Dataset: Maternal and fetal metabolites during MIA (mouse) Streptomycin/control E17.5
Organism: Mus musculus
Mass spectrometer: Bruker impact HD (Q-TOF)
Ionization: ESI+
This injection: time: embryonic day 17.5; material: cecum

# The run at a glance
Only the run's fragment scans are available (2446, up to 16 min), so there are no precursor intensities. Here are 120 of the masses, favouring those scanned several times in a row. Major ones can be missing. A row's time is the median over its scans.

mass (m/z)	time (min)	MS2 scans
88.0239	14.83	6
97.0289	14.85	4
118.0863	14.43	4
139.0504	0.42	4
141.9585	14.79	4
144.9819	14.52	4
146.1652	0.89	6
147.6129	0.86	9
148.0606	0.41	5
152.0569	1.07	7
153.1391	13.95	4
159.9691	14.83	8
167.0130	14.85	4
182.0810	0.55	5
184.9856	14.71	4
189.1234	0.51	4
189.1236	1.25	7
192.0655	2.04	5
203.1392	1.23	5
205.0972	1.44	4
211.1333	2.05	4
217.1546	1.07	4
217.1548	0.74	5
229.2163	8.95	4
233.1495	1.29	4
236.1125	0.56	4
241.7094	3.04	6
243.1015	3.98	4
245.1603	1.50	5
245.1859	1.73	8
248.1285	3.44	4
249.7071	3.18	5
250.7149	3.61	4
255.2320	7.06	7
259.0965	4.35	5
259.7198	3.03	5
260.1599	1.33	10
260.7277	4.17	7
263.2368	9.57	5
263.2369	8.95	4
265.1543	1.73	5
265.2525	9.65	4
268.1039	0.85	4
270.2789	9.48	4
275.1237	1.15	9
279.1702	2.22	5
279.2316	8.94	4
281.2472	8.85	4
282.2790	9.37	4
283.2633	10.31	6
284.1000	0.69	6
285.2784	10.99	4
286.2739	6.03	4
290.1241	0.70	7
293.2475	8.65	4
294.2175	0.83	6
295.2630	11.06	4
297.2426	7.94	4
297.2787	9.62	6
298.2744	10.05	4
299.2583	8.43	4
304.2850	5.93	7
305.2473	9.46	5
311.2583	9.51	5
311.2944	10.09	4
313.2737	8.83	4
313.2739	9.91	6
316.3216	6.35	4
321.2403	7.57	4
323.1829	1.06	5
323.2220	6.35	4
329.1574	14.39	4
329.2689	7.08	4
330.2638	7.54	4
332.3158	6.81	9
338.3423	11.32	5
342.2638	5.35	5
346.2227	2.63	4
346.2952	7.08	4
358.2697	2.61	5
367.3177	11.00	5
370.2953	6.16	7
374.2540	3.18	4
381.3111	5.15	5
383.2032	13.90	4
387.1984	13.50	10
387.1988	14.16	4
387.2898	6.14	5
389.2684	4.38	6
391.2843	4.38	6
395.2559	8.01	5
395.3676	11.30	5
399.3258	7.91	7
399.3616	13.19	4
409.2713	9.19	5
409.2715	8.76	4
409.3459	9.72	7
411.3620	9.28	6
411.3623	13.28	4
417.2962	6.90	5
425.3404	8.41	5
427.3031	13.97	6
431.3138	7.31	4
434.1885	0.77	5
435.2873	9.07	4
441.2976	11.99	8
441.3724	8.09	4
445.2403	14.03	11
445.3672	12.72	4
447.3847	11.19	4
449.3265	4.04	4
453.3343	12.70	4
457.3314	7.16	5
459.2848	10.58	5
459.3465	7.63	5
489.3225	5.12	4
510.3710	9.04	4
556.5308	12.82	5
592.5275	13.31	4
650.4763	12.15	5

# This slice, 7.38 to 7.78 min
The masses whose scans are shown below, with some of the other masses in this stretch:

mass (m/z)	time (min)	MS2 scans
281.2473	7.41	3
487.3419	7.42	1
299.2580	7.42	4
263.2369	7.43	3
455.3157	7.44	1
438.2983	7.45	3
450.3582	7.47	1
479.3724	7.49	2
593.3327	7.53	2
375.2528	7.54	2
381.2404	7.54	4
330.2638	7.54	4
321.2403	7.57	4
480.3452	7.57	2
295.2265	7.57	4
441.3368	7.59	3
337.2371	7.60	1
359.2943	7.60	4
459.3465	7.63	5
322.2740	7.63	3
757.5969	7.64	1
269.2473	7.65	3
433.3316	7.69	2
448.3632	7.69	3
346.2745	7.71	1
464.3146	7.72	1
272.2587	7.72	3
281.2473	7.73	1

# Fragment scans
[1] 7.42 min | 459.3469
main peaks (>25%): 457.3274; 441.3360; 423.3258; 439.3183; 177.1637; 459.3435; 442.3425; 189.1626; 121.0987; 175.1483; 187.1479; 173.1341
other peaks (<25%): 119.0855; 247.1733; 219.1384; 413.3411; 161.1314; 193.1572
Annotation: Likely formula C29H46O4 ([M+H]+, ion C29H47O4+).

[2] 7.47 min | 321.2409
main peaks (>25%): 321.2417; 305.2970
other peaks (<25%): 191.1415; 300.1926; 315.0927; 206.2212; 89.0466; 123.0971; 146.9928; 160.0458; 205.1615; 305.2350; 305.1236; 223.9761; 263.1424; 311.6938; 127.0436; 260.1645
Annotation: Best ion formula, uncertain: C18H34NaO3+. Another ion of the same compound would help confirm this. Much of the strong signal is not assigned to this ion.

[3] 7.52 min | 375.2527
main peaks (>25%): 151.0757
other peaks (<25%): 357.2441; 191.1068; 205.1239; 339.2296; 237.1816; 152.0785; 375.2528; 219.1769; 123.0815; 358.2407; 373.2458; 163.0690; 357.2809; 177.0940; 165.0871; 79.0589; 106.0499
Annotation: Likely formula C23H34O4 ([M+H]+, ion C23H35O4+). This scan alone may not settle the call.
Annotated peaks:
151.0757: C9H11O2+
191.1068: C12H15O2+

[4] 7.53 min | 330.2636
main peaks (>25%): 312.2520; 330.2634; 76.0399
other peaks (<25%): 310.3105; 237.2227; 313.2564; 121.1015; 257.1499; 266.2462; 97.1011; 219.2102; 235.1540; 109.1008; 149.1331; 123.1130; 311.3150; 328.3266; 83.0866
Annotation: Composition C18H36NO4+; not identified further. This scan alone may not settle the call.

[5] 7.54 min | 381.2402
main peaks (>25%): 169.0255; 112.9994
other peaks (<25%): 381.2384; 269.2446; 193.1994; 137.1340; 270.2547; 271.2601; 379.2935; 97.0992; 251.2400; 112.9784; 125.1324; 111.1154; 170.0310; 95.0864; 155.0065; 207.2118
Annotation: Candidate ion formulas, none certain: C18H38O6P+, score 0.39.

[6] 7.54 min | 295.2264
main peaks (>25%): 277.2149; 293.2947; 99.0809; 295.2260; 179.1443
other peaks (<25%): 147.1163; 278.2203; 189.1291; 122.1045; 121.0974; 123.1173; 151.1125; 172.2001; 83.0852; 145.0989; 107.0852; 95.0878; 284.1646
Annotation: Composition C18H31O3+; not identified further.

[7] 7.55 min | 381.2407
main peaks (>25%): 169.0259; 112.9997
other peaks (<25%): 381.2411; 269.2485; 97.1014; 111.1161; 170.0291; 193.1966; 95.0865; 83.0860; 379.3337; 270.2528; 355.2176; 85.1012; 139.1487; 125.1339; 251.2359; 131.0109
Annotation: Small ions: 97.1014 C7H13+. Candidate ion formulas, none certain: C18H38O6P+, score 0.14.

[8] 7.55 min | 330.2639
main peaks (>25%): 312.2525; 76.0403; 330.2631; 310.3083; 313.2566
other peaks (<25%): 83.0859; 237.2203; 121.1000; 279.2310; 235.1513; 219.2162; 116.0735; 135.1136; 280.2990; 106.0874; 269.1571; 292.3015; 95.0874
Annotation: [M+H]+ of C18H35NO4; a weak lead is 3-hydroxyhexadecanoyl glycine, CCCCCCCCCCCCCC(O)CC(=O)NCC(=O)O or something close to it. This scan alone may not settle the call.
Annotated peaks:
76.0403: C2H6NO2+
83.0859: C6H11+
312.2525: C18H34NO3+ (loss of H2O)
330.2631: precursor
Structure candidates for C18H35NO4 [M+H]+, most likely first:
3-hydroxyhexadecanoyl glycine, CCCCCCCCCCCCCC(O)CC(=O)NCC(=O)O (18%)
none of these (82%)

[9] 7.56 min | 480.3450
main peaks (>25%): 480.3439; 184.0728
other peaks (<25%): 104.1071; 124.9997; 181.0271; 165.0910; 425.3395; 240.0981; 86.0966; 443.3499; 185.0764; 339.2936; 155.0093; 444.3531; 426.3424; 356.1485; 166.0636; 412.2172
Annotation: Likely formula C24H50NO6P ([M+H]+, ion C24H51NO6P+). Class: Glycerophospholipids.
Annotated peaks:
86.0966: C5H12N+
104.1071: C5H14NO+
124.9997: C2H6O4P+
165.0910: C10H13O2+
166.0636: C5H13NO3P+
181.0271: C5H10O5P+
184.0728: C5H15NO4P+
425.3395: C22H50O5P+ (loss of C2HNO)
480.3439: precursor

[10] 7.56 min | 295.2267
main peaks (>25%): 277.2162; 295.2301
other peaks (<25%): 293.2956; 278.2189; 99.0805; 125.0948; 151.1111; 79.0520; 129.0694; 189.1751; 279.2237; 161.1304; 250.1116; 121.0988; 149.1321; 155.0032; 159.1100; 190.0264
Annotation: Likely formula C18H30O3 ([M+H]+, ion C18H31O3+).
Annotated peaks:
99.0805: C6H11O+
129.0694: C10H9+
149.1321: C11H17+
151.1111: C10H15O+
277.2162: C18H29O2+ (loss of H2O)
295.2301: precursor

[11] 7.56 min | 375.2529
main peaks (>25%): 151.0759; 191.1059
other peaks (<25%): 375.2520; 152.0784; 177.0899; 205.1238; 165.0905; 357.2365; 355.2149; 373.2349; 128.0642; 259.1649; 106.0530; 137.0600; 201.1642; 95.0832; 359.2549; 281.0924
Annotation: Likely formula C23H34O4 ([M+H]+, ion C23H35O4+).
Annotated peaks:
137.0600: C8H9O2+
151.0759: C9H11O2+
165.0905: C10H13O2+
191.1059: C12H15O2+
201.1642: C15H21+
375.2520: precursor

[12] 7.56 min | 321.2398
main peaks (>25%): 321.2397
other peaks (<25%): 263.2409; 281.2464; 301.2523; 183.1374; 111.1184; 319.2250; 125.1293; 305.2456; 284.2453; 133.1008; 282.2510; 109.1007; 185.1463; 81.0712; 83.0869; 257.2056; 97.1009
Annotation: Best ion formula, uncertain: C18H34NaO3+. Another ion of the same compound would help confirm this.

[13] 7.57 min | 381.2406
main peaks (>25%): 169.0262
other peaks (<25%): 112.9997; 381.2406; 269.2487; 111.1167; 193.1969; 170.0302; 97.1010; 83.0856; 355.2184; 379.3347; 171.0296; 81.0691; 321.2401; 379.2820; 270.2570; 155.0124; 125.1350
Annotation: Small ions: 111.1167 C8H15+. Candidate ion formulas, none certain: C18H38O6P+, score 0.22.

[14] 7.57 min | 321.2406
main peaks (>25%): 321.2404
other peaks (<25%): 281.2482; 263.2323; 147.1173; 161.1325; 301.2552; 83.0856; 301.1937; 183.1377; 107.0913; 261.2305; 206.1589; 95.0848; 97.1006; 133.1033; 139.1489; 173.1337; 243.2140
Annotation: Small ions: 161.1325 C12H17+, 97.1006 C7H13+, 83.0856 C6H11+.

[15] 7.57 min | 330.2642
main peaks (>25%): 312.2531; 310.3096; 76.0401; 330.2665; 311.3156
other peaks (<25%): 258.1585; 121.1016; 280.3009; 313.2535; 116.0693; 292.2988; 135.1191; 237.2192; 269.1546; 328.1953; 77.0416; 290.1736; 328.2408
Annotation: Precursor loses H2O to 312.2531. Small ions: 121.1016 C9H13+.

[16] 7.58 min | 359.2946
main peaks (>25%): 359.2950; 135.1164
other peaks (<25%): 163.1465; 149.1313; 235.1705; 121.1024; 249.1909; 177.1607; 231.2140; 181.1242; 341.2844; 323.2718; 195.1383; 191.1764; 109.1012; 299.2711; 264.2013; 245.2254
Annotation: Composition C24H39O2+; not identified further.

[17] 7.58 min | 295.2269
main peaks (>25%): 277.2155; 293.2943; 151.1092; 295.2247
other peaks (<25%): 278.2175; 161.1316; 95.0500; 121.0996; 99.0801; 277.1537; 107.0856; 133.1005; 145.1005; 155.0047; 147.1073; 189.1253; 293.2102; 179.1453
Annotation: Composition C18H31O3+; not identified further.
Annotated peaks:
95.0500: C6H7O+
99.0801: C6H11O+
107.0856: C8H11+
133.1005: C10H13+
145.1005: C11H13+
161.1316: C12H17+
277.2155: C18H29O2+ (loss of H2O)
295.2247: precursor

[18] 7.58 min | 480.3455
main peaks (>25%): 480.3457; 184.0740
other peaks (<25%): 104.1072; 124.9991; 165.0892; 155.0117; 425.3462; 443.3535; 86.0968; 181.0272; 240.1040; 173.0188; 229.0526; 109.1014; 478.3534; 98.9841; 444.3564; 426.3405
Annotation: Likely the lipid LPC O-16:1 (C24H50NO6P, [M+H]+).
Annotated peaks:
86.0968: C5H12N+
98.9841: H4O4P+
104.1072: C5H14NO+
109.1014: C8H13+
124.9991: C2H6O4P+
184.0740: C5H15NO4P+
480.3457: precursor

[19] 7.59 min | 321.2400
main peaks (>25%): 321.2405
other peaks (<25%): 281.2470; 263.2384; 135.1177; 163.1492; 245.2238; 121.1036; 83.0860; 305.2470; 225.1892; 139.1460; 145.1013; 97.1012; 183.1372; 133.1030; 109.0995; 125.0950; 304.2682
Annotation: Best ion formula, uncertain: C18H34NaO3+.

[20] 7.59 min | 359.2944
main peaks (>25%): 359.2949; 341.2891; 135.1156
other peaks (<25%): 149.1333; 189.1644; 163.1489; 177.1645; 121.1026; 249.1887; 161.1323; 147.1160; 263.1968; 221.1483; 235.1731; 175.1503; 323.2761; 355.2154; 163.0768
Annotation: Composition C24H39O2+; not identified further.

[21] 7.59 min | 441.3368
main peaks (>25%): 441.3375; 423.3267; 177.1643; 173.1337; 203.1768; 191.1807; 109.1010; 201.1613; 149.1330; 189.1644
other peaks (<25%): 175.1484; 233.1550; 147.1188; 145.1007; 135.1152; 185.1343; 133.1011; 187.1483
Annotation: Appears at about the same time as scan 1, and the two masses fit one molecule, C29H46O4, as [M+H]+ there and [M+H-H2O]+ here. That would make the ion C29H45O3+.
Annotated peaks:
109.1010: C8H13+
133.1011: C10H13+
145.1007: C11H13+
149.1330: C11H17+
175.1484: C13H19+
177.1643: C13H21+
187.1483: C14H19+
189.1644: C14H21+
423.3267: C29H43O2+ (loss of H2O)
441.3375: precursor

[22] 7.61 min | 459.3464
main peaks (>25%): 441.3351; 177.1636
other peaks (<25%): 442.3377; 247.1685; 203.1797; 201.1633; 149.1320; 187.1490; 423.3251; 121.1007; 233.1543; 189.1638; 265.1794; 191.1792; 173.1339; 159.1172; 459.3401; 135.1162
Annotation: Composition C29H47O4+; not identified further.
Annotated peaks:
121.1007: C9H13+
135.1162: C10H15+
149.1320: C11H17+
159.1172: C12H15+
177.1636: C13H21+
187.1490: C14H19+
189.1638: C14H21+
191.1792: C14H23+
201.1633: C15H21+
203.1797: C15H23+
233.1543: C15H21O2+
247.1685: C16H23O2+
265.1794: C16H25O3+
423.3251: C29H43O2+ (loss of 2 H2O)
441.3351: C29H45O3+ (loss of H2O)

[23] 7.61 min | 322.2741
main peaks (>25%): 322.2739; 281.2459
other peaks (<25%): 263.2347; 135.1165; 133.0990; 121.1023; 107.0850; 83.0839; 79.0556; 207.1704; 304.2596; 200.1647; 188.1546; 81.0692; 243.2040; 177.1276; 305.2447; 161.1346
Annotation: Composition C20H36NO2+; not identified further.

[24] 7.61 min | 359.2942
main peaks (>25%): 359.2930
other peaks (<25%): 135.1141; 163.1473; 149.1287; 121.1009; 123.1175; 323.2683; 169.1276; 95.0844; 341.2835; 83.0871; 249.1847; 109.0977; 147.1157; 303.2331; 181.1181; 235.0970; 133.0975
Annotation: Composition C24H39O2+; not identified further.

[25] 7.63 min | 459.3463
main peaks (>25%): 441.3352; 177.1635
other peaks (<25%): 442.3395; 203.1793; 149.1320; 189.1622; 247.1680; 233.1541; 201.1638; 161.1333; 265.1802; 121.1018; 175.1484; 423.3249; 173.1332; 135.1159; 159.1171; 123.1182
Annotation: Composition C29H47O4+; not identified further. Class: Prenol lipids.
Annotated peaks:
121.1018: C9H13+
135.1159: C10H15+
149.1320: C11H17+
159.1171: C12H15+
161.1333: C12H17+
173.1332: C13H17+
175.1484: C13H19+
177.1635: C13H21+
201.1638: C15H21+
203.1793: C15H23+
233.1541: C15H21O2+
265.1802: C16H25O3+
423.3249: C29H43O2+ (loss of 2 H2O)
441.3352: C29H45O3+ (loss of H2O)

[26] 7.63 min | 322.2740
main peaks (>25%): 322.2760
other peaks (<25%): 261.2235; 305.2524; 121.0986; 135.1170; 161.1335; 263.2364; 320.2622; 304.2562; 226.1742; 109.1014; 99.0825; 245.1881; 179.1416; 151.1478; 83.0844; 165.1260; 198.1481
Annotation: Composition C20H36NO2+; not identified further.

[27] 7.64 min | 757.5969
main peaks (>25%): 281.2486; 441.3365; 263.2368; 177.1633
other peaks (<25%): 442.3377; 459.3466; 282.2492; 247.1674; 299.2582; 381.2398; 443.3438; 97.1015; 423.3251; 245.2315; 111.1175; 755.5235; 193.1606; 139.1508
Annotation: Small ions: 97.1015 C7H13+.

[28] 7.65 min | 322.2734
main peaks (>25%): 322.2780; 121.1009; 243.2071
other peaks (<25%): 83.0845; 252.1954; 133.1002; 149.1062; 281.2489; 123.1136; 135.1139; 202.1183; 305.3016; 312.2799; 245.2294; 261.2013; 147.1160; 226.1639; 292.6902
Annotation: Small ions: 121.1009 C9H13+.

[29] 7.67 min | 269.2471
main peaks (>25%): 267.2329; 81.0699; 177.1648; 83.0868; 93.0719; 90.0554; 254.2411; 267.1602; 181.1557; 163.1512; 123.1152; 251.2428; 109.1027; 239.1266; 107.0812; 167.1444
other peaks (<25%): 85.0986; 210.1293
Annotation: Composition C17H33O2+; not identified further. Much of the strong signal is not assigned to this ion.

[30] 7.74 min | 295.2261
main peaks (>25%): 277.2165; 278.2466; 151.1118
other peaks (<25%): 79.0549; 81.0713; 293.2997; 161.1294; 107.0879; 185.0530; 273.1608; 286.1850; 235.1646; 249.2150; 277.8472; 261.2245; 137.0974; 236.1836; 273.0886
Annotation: Composition C18H31O3+; not identified further.
Annotated peaks:
79.0549: C6H7+
151.1118: C10H15O+
277.2165: C18H29O2+ (loss of H2O)

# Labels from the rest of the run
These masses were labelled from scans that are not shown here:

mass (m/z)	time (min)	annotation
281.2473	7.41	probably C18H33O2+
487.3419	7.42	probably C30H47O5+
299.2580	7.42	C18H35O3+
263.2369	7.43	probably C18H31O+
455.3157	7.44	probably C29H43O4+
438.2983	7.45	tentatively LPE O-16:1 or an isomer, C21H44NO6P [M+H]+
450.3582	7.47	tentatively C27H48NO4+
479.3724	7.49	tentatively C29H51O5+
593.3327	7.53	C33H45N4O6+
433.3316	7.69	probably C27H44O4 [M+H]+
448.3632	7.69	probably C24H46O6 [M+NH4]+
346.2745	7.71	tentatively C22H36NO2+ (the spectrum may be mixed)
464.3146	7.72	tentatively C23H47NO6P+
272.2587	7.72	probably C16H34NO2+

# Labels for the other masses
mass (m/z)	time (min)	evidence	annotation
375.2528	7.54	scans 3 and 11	probably C23H34O4 [M+H]+
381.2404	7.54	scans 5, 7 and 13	no label
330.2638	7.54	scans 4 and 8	tentatively 3-hydroxyhexadecanoyl glycine or an isomer, C18H35NO4 [M+H]+
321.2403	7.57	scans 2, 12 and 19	tentatively C18H34NaO3+ (the spectrum may be mixed)
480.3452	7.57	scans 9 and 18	likely LPC O-16:1, C24H50NO6P [M+H]+
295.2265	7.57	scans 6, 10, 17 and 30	probably C18H30O3 [M+H]+
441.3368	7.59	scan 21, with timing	probably [M+H-H2O]+ of the molecule that gives 459.3465 (C29H46O4)
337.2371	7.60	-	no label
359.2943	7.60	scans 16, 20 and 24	probably C24H39O2+
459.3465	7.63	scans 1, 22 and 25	probably C29H46O4 [M+H]+
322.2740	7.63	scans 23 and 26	probably C20H36NO2+
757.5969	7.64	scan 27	no label
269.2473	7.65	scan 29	probably C17H33O2+ (the spectrum may be mixed)
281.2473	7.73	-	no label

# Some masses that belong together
- At 7.63 min, 2 masses probably come from one molecule, C29H46O4: 459.3465 [M+H]+ and 441.3368 [M+H-H2O]+.